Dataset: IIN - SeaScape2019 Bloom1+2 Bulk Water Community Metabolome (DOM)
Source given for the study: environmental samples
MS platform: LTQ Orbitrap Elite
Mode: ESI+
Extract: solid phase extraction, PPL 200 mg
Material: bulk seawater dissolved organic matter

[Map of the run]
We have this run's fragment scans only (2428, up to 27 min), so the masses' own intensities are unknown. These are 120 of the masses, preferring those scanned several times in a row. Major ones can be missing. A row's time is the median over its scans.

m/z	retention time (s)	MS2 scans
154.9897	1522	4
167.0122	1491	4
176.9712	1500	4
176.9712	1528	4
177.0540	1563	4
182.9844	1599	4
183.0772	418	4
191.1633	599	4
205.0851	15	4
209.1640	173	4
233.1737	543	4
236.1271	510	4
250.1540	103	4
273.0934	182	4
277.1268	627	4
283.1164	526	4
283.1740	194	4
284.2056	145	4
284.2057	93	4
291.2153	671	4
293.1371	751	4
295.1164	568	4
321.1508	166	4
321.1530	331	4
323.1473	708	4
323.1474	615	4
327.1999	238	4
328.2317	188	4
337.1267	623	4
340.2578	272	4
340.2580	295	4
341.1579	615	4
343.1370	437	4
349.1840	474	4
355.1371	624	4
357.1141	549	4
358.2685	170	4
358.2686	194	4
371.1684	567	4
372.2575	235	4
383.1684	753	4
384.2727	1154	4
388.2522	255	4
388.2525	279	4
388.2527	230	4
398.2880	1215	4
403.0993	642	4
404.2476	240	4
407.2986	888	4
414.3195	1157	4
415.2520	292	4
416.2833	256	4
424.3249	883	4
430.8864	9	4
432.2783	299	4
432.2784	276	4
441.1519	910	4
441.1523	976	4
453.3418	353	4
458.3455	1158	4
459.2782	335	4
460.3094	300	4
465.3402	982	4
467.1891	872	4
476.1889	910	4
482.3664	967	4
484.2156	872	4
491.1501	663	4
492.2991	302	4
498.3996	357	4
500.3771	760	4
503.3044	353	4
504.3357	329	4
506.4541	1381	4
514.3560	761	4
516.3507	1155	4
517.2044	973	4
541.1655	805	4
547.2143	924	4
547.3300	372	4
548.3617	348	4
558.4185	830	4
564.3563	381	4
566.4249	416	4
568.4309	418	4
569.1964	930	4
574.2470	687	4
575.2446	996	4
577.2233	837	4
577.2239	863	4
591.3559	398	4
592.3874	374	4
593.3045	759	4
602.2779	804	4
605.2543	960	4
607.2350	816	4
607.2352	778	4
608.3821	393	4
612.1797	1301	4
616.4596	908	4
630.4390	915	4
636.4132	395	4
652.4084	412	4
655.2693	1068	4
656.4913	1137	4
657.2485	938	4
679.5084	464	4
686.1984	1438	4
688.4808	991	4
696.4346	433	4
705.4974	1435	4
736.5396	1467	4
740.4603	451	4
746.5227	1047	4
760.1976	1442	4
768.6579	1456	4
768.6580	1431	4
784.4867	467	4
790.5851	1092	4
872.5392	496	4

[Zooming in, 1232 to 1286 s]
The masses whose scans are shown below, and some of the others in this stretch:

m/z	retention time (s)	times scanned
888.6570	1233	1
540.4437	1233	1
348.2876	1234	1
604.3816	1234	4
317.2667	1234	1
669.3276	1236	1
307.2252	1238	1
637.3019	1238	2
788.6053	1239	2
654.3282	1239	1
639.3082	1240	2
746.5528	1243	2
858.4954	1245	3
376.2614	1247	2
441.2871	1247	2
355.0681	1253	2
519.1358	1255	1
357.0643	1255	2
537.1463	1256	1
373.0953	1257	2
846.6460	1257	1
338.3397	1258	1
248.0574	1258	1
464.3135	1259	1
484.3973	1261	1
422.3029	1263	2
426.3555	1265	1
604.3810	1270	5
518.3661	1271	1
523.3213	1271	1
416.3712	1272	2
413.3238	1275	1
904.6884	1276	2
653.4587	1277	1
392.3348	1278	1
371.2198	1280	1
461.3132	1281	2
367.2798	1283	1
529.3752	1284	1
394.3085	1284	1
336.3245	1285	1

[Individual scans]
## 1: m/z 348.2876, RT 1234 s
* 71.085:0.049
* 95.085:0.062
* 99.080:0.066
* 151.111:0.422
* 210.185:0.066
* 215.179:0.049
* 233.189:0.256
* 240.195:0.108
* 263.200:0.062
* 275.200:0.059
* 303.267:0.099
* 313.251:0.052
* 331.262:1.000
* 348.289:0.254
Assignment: Ion formula C22H38NO2+; adduct and structure open.

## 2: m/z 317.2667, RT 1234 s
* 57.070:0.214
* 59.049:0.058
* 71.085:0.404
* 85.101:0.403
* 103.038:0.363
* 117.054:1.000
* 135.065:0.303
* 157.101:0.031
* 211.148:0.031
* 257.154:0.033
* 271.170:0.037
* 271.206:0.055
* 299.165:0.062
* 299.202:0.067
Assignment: Fragments: 117.054 C5H9O3+, 85.101 C6H13+, 71.085 C5H11+. C18H37O4+; most likely C18H36O4 as [M+H]+. No structure assigned.

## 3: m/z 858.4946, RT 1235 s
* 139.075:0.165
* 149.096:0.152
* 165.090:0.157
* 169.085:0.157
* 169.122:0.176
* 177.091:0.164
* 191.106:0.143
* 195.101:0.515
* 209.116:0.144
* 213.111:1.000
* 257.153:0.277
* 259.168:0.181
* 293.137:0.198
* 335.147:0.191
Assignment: Peaks explained: 213.111 C11H17O4+, 195.101 C11H15O3+. Ion formula C47H72NO13+; adduct and structure open.

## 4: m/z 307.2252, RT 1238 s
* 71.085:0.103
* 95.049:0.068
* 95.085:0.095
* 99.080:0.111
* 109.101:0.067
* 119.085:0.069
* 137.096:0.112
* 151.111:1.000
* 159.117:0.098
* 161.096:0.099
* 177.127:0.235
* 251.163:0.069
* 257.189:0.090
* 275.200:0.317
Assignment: Ion formula C19H31O3+; adduct and structure open.

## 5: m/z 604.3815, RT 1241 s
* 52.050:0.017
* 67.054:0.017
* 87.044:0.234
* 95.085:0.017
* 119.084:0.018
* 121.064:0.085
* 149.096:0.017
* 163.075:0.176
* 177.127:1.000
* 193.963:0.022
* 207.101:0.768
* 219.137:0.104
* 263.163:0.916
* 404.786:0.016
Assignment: [M+NH4]+ of C34H50O8, probably Cc1cc(CCC(=O)OCCOCCOCCOC(=O)CCc2cc(C)c(O)c(C(C)(C)C)c2)cc(C(C)(C)C)c1O. Class: Benzene and substituted derivatives.
Ranked candidates for C34H50O8 [M+NH4]+:
83% Cc1cc(CCC(=O)OCCOCCOCCOC(=O)CCc2cc(C)c(O)c(C(C)(C)C)c2)cc(C(C)(C)C)c1O
17% not listed

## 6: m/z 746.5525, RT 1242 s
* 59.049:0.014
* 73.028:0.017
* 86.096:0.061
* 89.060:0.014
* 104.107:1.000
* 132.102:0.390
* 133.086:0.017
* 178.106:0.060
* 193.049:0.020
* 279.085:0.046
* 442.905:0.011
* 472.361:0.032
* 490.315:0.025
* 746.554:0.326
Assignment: Peaks explained: 132.102 C6H14NO2+, 104.107 C5H14NO+. C44H76NO8+; most likely C44H75NO8 as [M+H]+. No structure assigned. Class: Glycerolipids.

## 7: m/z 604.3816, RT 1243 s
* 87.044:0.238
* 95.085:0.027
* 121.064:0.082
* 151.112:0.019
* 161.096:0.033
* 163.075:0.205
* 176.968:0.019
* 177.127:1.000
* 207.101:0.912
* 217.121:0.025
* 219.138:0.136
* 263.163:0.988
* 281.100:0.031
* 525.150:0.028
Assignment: Assigned ions: 263.163 C16H23O3+, 177.127 C12H17O+. [M+NH4]+ of C34H50O8, probably Cc1cc(CCC(=O)OCCOCCOCCOC(=O)CCc2cc(C)c(O)c(C(C)(C)C)c2)cc(C(C)(C)C)c1O. Class: Benzene and substituted derivatives.
Ranked candidates for C34H50O8 [M+NH4]+:
83% Cc1cc(CCC(=O)OCCOCCOCCOC(=O)CCc2cc(C)c(O)c(C(C)(C)C)c2)cc(C(C)(C)C)c1O
17% not listed

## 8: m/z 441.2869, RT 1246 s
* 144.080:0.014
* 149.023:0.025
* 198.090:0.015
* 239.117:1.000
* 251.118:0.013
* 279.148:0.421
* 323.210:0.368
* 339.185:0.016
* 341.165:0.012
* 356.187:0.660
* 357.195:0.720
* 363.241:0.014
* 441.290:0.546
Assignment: Ranked ion formulas (unconfirmed): C22H41N4O3S+ 0.42; C30H37N2O+ 0.14. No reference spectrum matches.

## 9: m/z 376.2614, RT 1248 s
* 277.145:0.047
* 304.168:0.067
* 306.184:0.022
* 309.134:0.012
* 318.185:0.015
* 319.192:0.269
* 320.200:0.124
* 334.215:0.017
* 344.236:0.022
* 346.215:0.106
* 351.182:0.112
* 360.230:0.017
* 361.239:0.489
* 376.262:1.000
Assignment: Fragments: 346.215 C24H28NO+, 344.236 C25H30N+, 320.200 C22H26NO+, 306.184 C21H24NO+, 304.168 C21H22NO+. Ion formula C26H34NO+; adduct and structure open.

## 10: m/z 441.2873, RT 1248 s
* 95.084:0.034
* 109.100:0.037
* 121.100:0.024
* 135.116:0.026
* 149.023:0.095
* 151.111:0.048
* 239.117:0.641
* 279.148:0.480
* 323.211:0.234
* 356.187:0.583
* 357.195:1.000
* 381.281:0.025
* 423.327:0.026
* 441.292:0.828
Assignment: Ranked ion formulas (unconfirmed): C30H37N2O+ 0.32; C26H43NaO2P+ 0.19; C22H41N4O3S+ 0.10. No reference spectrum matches.

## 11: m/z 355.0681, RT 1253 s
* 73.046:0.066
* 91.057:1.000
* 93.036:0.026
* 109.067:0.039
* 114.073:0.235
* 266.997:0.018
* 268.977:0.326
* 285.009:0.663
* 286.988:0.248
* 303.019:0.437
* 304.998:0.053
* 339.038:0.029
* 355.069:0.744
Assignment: Likely siloxane background ion. This scan alone may not settle the call.

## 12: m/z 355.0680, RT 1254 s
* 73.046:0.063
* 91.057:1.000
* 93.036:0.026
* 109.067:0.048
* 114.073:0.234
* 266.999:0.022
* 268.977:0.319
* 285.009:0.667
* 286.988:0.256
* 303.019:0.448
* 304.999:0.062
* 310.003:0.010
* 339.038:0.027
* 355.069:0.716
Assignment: Likely siloxane background ion. This scan alone may not settle the call.

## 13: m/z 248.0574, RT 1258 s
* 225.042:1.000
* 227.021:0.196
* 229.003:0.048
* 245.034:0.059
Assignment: Likely siloxane background ion.

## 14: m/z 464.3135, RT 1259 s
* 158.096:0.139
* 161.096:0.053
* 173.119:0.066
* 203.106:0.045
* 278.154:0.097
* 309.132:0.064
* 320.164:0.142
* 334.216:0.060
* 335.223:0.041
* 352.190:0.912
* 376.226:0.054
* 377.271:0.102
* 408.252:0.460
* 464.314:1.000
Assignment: Ion formula C30H42NO3+; adduct and structure open.

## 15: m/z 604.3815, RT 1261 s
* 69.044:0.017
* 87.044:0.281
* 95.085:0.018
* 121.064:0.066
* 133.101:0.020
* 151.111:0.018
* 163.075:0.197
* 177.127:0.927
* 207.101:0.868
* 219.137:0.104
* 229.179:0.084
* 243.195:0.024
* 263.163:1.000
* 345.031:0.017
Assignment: Assigned ions: 263.163 C16H23O3+, 219.137 C14H19O2+, 207.101 C12H15O3+, 177.127 C12H17O+, 163.075 C10H11O2+, 87.044 C4H7O2+. [M+NH4]+ of C34H50O8, probably Cc1cc(CCC(=O)OCCOCCOCCOC(=O)CCc2cc(C)c(O)c(C(C)(C)C)c2)cc(C(C)(C)C)c1O. Class: Benzene and substituted derivatives.
Ranked candidates for C34H50O8 [M+NH4]+:
83% Cc1cc(CCC(=O)OCCOCCOCCOC(=O)CCc2cc(C)c(O)c(C(C)(C)C)c2)cc(C(C)(C)C)c1O
17% not listed

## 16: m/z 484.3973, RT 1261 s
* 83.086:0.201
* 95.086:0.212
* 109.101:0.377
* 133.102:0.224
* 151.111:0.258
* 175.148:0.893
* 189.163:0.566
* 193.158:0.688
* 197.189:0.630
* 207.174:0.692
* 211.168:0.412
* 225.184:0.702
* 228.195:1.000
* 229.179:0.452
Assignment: Ion formula probably C28H54NO5+.

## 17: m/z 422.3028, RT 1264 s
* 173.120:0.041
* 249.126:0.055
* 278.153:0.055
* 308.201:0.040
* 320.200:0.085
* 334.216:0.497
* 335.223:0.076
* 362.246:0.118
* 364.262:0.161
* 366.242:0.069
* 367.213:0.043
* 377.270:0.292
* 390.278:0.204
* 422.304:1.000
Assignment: Precursor loses CH4O to 390.278, C4H8 to 366.242. Ion formula probably C28H40NO2+.

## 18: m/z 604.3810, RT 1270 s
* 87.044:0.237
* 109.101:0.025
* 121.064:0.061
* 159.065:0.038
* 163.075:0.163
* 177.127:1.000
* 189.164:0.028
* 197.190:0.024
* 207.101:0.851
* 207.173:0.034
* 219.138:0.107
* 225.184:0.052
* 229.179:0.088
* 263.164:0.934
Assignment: Fragments: 263.164 C16H23O3+, 207.101 C12H15O3+, 177.127 C12H17O+. [M+NH4]+ of C34H50O8, probably Cc1cc(CCC(=O)OCCOCCOCCOC(=O)CCc2cc(C)c(O)c(C(C)(C)C)c2)cc(C(C)(C)C)c1O. Class: Benzene and substituted derivatives.
Ranked candidates for C34H50O8 [M+NH4]+:
83% Cc1cc(CCC(=O)OCCOCCOCCOC(=O)CCc2cc(C)c(O)c(C(C)(C)C)c2)cc(C(C)(C)C)c1O
17% not listed

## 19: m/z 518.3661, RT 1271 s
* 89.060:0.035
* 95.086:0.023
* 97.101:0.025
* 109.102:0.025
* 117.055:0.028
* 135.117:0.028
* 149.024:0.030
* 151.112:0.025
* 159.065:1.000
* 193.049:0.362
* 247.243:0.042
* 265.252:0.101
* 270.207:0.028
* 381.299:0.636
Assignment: Assigned ions: 381.299 C23H41O4+, 159.065 C7H11O4+. C27H52NO8+; most likely C27H48O8 as [M+NH4]+. No structure assigned.
Ranked candidates for C27H48O8 [M+NH4]+:
45% 2,3-diacetyloxypropyl 12-acetyloxyoctadecanoate, CCCCCCC(CCCCCCCCCCC(=O)OCC(COC(C)=O)OC(C)=O)OC(C)=O
7% 1,3-diacetyloxypropan-2-yl 12-acetyloxyoctadecanoate, CCCCCCC(CCCCCCCCCCC(=O)OC(COC(C)=O)COC(C)=O)OC(C)=O
6% CCCCCCCC(CCCCCCCCCC(=O)OCC(COC(C)=O)OC(C)=O)OC(C)=O
4% 2,3-diacetyloxypropyl 9-acetyloxyoctadecanoate, CCCCCCCCCC(CCCCCCCC(=O)OCC(COC(C)=O)OC(C)=O)OC(C)=O
3% 1,3-diacetyloxypropan-2-yl 10-acetyloxyoctadecanoate, CCCCCCCCC(CCCCCCCCC(=O)OC(COC(C)=O)COC(C)=O)OC(C)=O
35% not listed

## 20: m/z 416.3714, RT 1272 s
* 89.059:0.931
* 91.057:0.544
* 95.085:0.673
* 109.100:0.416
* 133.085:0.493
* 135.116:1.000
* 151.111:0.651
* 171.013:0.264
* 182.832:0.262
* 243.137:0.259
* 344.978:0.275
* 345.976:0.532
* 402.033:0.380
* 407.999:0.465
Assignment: Ion formula probably C24H50NO4+.

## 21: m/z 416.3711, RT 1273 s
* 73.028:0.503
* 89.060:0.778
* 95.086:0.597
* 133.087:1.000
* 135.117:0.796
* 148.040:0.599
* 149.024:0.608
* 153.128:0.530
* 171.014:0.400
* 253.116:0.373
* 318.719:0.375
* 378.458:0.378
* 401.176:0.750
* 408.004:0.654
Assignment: Ion formula probably C24H50NO4+.

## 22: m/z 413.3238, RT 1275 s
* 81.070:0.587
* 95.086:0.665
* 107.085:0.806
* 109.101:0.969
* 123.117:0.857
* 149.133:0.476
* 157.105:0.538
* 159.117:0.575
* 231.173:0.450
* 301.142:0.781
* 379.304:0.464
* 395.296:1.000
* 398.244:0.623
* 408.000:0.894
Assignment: Assigned product ions: 123.117 C9H15+, 109.101 C8H13+, 107.085 C8H11+, 95.086 C7H11+. Ion formula probably C24H45O5+.

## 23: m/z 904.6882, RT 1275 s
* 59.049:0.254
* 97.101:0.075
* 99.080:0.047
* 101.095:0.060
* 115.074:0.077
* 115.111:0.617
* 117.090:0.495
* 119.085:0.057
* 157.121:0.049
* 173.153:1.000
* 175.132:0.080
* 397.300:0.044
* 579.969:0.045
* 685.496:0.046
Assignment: Ion formula probably C46H98NO15+.
Ranked candidates for C46H94O15 [M+NH4]+:
38% CCCCOCC(C)OCC(C)OCC(C)OCC(C)OCC(C)OCC(C)OCC(C)OCC(C)OCC(C)OCC(C)OCC(C)OCC(C)OCC(C)OCC(C)O
11% CCCCOC(C)COC(C)COC(C)COC(C)COC(C)COC(C)COC(C)COC(C)COC(C)COC(C)COC(C)COC(C)COC(C)COC(C)CO
51% not listed

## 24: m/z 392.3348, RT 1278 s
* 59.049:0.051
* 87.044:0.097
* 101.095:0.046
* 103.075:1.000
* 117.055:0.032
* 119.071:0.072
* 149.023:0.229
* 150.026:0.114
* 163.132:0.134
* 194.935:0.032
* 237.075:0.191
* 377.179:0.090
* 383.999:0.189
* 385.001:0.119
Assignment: Ranked ion formulas (unconfirmed): C21H46NO5+ 0.51. Top candidate: [M+NH4]+ of C21H42O5. If C21H46NO5+: fragments: 163.132 C8H19O3+, 119.071 C5H11O3+, 103.075 C5H11O2+, 101.095 C6H13O+, 87.044 C4H7O2+, 59.049 C3H7O+. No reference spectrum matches.

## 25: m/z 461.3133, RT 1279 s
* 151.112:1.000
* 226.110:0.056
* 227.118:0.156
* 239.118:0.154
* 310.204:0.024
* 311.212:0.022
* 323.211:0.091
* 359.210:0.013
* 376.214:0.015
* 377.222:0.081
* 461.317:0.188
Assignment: Fragments with one fitting formula: 151.112 C10H15O+. Ranked ion formulas (unconfirmed): C30H41N2O2+ 0.54. Top candidate: [M+H]+ of C30H40N2O2. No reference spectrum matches.

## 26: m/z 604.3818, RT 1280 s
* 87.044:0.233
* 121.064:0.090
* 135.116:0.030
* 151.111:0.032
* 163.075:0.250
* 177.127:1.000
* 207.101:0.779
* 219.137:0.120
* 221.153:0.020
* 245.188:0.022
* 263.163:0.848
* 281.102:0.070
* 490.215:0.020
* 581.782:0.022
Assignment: Fragments: 263.163 C16H23O3+, 207.101 C12H15O3+, 177.127 C12H17O+, 163.075 C10H11O2+. [M+NH4]+ of C34H50O8, probably Cc1cc(CCC(=O)OCCOCCOCCOC(=O)CCc2cc(C)c(O)c(C(C)(C)C)c2)cc(C(C)(C)C)c1O. Class: Benzene and substituted derivatives.
Ranked candidates for C34H50O8 [M+NH4]+:
83% Cc1cc(CCC(=O)OCCOCCOCCOC(=O)CCc2cc(C)c(O)c(C(C)(C)C)c2)cc(C(C)(C)C)c1O
17% not listed

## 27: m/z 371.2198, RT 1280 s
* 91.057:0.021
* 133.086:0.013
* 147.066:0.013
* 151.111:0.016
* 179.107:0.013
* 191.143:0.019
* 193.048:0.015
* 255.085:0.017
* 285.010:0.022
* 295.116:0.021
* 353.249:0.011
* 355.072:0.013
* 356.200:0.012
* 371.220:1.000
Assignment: Assigned ions: 191.143 C13H19O+, 151.111 C10H15O+. Ion formula probably C23H31O4+.

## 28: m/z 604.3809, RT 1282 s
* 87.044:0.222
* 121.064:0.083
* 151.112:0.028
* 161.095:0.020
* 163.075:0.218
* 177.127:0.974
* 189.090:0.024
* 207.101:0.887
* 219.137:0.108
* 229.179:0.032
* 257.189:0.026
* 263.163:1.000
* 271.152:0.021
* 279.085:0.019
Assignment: Fragment formulas: 263.163 C16H23O3+, 207.101 C12H15O3+, 177.127 C12H17O+, 87.044 C4H7O2+. [M+NH4]+ of C34H50O8, probably Cc1cc(CCC(=O)OCCOCCOCCOC(=O)CCc2cc(C)c(O)c(C(C)(C)C)c2)cc(C(C)(C)C)c1O. Class: Benzene and substituted derivatives.
Ranked candidates for C34H50O8 [M+NH4]+:
83% Cc1cc(CCC(=O)OCCOCCOCCOC(=O)CCc2cc(C)c(O)c(C(C)(C)C)c2)cc(C(C)(C)C)c1O
17% not listed

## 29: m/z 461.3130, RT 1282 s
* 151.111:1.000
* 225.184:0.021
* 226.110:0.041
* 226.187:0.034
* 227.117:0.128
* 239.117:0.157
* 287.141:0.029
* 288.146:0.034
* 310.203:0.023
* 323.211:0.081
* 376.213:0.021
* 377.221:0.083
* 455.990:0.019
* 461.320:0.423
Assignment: Fragments with one fitting formula: 151.111 C10H15O+. Ranked ion formulas (unconfirmed): C22H45N4O4S+ 0.16. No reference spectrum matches.

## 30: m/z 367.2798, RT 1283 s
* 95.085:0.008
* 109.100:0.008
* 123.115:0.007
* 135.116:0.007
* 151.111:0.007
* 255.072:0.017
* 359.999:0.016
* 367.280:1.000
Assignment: Ion formula C20H40NaO4+; adduct and structure open. Class: Fatty Acyls. This ion alone may not settle the call.

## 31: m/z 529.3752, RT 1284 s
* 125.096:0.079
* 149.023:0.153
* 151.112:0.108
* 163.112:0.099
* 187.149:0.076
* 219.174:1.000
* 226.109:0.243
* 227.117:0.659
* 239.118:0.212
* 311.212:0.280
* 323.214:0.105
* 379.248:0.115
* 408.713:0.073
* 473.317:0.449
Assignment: Fragments with one fitting formula: 163.112 C11H15O+, 151.112 C10H15O+, 125.096 C8H13O+. No formula scored well. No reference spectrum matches.

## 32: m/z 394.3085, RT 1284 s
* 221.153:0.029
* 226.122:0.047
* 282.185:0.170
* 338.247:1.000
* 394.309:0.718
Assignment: C27H40NO+; most likely C27H39NO as [M+H]+. No structure assigned.

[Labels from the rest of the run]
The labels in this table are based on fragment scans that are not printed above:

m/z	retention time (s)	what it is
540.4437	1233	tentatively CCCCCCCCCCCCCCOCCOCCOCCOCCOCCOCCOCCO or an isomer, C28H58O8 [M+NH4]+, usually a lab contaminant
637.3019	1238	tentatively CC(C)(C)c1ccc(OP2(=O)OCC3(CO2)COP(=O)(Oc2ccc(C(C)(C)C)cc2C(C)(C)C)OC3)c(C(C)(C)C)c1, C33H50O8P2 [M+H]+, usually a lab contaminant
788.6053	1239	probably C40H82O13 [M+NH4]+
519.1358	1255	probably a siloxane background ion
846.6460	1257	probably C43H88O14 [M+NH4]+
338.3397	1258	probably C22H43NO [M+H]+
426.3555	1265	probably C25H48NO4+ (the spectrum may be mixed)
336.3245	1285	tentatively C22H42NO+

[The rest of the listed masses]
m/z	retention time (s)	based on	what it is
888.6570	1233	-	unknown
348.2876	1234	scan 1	C22H38NO2+
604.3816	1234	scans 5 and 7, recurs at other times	likely Cc1cc(CCC(=O)OCCOCCOCCOC(=O)CCc2cc(C)c(O)c(C(C)(C)C)c2)cc(C(C)(C)C)c1O, C34H50O8 [M+NH4]+, usually a lab contaminant (perhaps background, or a peak's tail)
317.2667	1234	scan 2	probably C18H36O4 [M+H]+
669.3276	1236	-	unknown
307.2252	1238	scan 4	C19H31O3+
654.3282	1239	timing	probably [M+NH4]+ of the molecule that gives 637.3019 (C33H50O8P2), usually a lab contaminant
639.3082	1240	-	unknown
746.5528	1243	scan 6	probably C44H75NO8 [M+H]+
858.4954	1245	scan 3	C47H72NO13+
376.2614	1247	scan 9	C26H34NO+
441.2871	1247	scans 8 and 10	unknown
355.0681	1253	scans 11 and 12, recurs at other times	probably a siloxane background ion (perhaps background, or a peak's tail)
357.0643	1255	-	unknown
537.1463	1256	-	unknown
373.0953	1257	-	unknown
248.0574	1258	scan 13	probably a siloxane background ion
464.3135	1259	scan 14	C30H42NO3+
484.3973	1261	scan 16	tentatively C28H54NO5+
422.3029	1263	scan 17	tentatively C28H40NO2+
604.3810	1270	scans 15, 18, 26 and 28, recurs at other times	likely Cc1cc(CCC(=O)OCCOCCOCCOC(=O)CCc2cc(C)c(O)c(C(C)(C)C)c2)cc(C(C)(C)C)c1O, C34H50O8 [M+NH4]+, usually a lab contaminant (perhaps background, or a peak's tail)
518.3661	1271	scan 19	probably C27H48O8 [M+NH4]+
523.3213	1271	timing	probably [M+Na]+ of the molecule that gives 518.3661 (C27H48O8)
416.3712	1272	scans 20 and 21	tentatively C24H50NO4+
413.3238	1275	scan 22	tentatively C24H45O5+
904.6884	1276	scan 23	tentatively C46H98NO15+
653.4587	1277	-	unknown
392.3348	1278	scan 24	unknown
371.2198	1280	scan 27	tentatively C23H31O4+
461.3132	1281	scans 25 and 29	unknown
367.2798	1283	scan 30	probably C20H40NaO4+
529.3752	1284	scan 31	unknown
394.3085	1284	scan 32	probably C27H39NO [M+H]+

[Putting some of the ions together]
- At 1238 s, 2 masses probably come from one molecule, tentatively CC(C)(C)c1ccc(OP2(=O)OCC3(CO2)COP(=O)(Oc2ccc(C(C)(C)C)cc2C(C)(C)C)OC3)c(C(C)(C)C)c1 (C33H50O8P2), usually a lab contaminant: 637.3019 [M+H]+ and 654.3282 [M+NH4]+.
- At 1271 s, 2 masses probably come from one molecule, C27H48O8: 518.3661 [M+NH4]+ and 523.3213 [M+Na]+.